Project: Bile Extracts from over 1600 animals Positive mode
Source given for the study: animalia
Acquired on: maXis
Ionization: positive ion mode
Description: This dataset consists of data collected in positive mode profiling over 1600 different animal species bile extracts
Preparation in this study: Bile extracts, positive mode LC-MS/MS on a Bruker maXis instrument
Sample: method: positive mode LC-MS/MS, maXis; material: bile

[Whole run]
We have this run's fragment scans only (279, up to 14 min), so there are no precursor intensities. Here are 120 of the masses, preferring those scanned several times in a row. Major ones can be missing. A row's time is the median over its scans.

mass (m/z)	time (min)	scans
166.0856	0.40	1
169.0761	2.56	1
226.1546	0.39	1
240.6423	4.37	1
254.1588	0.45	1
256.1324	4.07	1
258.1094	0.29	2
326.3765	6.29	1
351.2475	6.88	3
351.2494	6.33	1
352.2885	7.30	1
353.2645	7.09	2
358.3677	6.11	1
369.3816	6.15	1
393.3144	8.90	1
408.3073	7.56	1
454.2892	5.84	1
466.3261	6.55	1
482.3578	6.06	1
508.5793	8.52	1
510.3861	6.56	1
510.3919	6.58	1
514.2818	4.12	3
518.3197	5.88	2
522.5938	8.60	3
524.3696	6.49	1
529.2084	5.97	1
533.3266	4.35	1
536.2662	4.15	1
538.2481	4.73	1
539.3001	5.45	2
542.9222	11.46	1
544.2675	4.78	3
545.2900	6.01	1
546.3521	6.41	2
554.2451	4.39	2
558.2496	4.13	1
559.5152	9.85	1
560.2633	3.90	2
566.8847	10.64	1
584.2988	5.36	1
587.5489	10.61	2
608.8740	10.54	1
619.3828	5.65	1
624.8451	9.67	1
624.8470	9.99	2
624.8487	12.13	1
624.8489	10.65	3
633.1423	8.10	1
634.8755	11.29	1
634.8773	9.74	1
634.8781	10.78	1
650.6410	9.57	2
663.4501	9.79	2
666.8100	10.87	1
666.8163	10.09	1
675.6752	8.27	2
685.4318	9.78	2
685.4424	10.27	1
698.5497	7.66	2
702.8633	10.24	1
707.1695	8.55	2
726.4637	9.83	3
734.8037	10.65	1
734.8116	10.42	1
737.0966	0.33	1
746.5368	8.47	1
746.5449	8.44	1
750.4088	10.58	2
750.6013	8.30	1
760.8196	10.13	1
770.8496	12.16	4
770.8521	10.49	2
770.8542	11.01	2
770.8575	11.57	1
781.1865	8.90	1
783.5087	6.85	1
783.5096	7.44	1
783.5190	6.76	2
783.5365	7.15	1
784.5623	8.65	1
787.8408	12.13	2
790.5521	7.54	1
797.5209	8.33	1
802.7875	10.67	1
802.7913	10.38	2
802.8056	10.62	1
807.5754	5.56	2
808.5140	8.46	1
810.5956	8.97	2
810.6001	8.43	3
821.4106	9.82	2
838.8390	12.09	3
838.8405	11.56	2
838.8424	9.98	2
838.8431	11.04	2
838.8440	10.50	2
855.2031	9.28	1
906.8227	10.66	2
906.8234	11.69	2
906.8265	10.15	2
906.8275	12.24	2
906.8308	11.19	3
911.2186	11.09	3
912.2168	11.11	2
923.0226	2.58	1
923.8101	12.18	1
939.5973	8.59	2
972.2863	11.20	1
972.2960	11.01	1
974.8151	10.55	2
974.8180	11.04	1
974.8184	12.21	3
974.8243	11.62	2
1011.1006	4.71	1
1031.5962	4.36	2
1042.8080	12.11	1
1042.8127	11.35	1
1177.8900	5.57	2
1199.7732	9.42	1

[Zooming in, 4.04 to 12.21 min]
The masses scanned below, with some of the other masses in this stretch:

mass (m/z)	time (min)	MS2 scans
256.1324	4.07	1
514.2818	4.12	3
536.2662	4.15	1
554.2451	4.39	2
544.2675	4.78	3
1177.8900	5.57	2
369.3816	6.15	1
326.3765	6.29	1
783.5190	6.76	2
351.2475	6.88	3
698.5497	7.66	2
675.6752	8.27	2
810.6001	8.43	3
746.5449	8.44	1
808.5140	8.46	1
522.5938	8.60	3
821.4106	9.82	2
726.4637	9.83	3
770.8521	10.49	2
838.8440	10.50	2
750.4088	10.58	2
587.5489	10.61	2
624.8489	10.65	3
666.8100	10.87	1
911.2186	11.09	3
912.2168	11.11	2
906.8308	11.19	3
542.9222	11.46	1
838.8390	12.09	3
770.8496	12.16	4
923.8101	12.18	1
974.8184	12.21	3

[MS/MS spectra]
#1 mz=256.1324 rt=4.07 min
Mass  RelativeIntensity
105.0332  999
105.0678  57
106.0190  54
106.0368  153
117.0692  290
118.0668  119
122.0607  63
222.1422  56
Composition C16H18NO2+; not identified further. Likely class: Benzene and substituted derivatives. This scan alone may not settle the call.
Peak formulas, by exact mass:
  105.0332 C7H5O+
  117.0692 C9H9+
  122.0607 C7H8NO+

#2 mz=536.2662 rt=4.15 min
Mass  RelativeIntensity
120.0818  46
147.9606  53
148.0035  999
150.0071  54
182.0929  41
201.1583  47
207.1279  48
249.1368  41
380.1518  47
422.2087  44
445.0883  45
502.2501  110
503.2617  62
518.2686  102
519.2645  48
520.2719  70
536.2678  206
C26H43NNaO7S+; most likely C26H43NO7S as [M+Na]+. No structure assigned. Likely class: Steroids and steroid derivatives. This scan alone may not settle the call.
Peak formulas, by exact mass:
  120.0818 C8H10N+
  182.0929 C11H13NNa+
  536.2678 C26H43NNaO7S+ precursor

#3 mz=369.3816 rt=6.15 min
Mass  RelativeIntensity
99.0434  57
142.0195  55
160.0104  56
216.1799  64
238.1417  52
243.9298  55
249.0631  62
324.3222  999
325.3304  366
Best ion formula, uncertain: C23H49N2O+. This scan alone may not settle the call. Some main peaks are unassigned, so the spectrum may be mixed.

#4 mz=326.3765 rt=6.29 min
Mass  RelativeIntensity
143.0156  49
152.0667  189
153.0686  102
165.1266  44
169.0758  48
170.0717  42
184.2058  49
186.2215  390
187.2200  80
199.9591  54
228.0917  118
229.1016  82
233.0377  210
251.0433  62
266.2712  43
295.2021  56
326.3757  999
Tentatively Didecyl-dimethylammonium, CCCCCCCCCC[N+](C)(C)CCCCCCCCCC or a related isomer (C22H48N, [M]+).

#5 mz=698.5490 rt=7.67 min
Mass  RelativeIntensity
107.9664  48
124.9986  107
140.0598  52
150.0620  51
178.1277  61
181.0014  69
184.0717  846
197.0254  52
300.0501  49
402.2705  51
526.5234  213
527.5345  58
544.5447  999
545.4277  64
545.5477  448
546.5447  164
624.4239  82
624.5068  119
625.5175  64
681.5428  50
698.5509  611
Reads as inorganic or metal-containing ion.

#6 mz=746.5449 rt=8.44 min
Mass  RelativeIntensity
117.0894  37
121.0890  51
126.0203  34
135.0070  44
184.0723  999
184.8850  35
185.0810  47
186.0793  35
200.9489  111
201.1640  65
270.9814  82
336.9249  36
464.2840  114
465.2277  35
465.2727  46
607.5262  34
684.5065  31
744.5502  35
Tentatively the lipid LPC 36:6 (C44H78NO7P, [M+H-H2O]+).
Peak formulas, by exact mass:
  184.0723 C5H15NO4P+
  201.1640 C15H21+
  465.2727 C26H42O5P+

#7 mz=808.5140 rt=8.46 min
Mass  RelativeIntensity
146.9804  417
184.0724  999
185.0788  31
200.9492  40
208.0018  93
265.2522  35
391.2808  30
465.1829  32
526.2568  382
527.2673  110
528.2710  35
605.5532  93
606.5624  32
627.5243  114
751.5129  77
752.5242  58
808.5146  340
Likely the lipid PC 36:7;O2 (C44H74NO10P, [M+H]+).
Peak formulas, by exact mass:
  184.0724 C5H15NO4P+
  526.2568 C26H41NO8P+
  808.5146 C44H75NO10P+ precursor

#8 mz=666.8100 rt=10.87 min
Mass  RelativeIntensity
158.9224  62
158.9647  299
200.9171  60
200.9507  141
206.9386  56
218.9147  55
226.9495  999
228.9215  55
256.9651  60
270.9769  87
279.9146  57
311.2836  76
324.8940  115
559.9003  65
Reads as inorganic or metal-containing ion. This scan alone may not settle the call.

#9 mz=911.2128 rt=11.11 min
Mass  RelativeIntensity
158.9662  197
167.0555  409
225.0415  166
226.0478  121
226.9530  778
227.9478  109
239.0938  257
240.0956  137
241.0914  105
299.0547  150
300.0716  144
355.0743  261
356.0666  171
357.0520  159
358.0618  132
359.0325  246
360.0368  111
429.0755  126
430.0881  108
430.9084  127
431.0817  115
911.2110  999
Reads as siloxane background ion. This scan alone may not settle the call.

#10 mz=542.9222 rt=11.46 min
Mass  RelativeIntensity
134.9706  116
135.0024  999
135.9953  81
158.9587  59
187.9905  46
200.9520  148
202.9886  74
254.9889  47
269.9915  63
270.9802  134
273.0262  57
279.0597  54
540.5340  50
Reads as inorganic or metal-containing ion. This scan alone may not settle the call.

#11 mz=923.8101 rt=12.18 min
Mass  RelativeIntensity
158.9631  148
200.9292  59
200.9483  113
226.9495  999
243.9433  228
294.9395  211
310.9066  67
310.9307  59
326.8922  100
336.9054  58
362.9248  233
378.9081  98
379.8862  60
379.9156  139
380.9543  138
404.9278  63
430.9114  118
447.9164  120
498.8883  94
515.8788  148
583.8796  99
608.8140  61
Probably not a sample metabolite as such: salt cluster ion, C13H16NO24Na12K2+. This scan alone may not settle the call.

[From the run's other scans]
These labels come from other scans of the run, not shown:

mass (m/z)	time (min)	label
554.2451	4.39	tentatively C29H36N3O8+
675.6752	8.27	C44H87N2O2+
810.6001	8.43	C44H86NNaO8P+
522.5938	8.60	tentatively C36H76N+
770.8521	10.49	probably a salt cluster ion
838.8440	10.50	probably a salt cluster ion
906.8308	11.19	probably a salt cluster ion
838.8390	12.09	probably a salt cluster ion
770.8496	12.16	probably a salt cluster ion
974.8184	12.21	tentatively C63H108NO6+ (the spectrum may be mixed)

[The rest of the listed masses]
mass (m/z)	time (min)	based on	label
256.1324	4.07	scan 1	probably C16H18NO2+
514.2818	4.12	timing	probably [M+H]+ of the molecule that gives 536.2662 (C26H43NO7S)
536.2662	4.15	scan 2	probably C26H43NO7S [M+Na]+
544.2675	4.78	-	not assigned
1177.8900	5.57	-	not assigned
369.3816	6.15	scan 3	tentatively C23H49N2O+ (the spectrum may be mixed)
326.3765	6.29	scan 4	tentatively Didecyl-dimethylammonium or an isomer, C22H48N [M]+, usually a lab contaminant
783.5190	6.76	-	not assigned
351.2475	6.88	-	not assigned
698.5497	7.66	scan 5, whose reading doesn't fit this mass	not assigned
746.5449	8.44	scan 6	tentatively LPC 36:6, C44H78NO7P [M+H-H2O]+
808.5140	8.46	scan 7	likely PC 36:7;O2, C44H74NO10P [M+H]+
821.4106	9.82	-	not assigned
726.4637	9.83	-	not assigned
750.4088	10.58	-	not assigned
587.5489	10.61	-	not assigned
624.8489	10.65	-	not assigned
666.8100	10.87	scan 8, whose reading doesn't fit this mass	not assigned
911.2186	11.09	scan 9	probably a siloxane background ion
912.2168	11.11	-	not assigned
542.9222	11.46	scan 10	probably an inorganic or metal-containing ion
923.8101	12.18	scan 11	probably a salt cluster ion

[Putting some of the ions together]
- At 4.15 min, 2 masses probably come from one molecule, C26H43NO7S: 536.2662 [M+Na]+ and 514.2818 [M+H]+.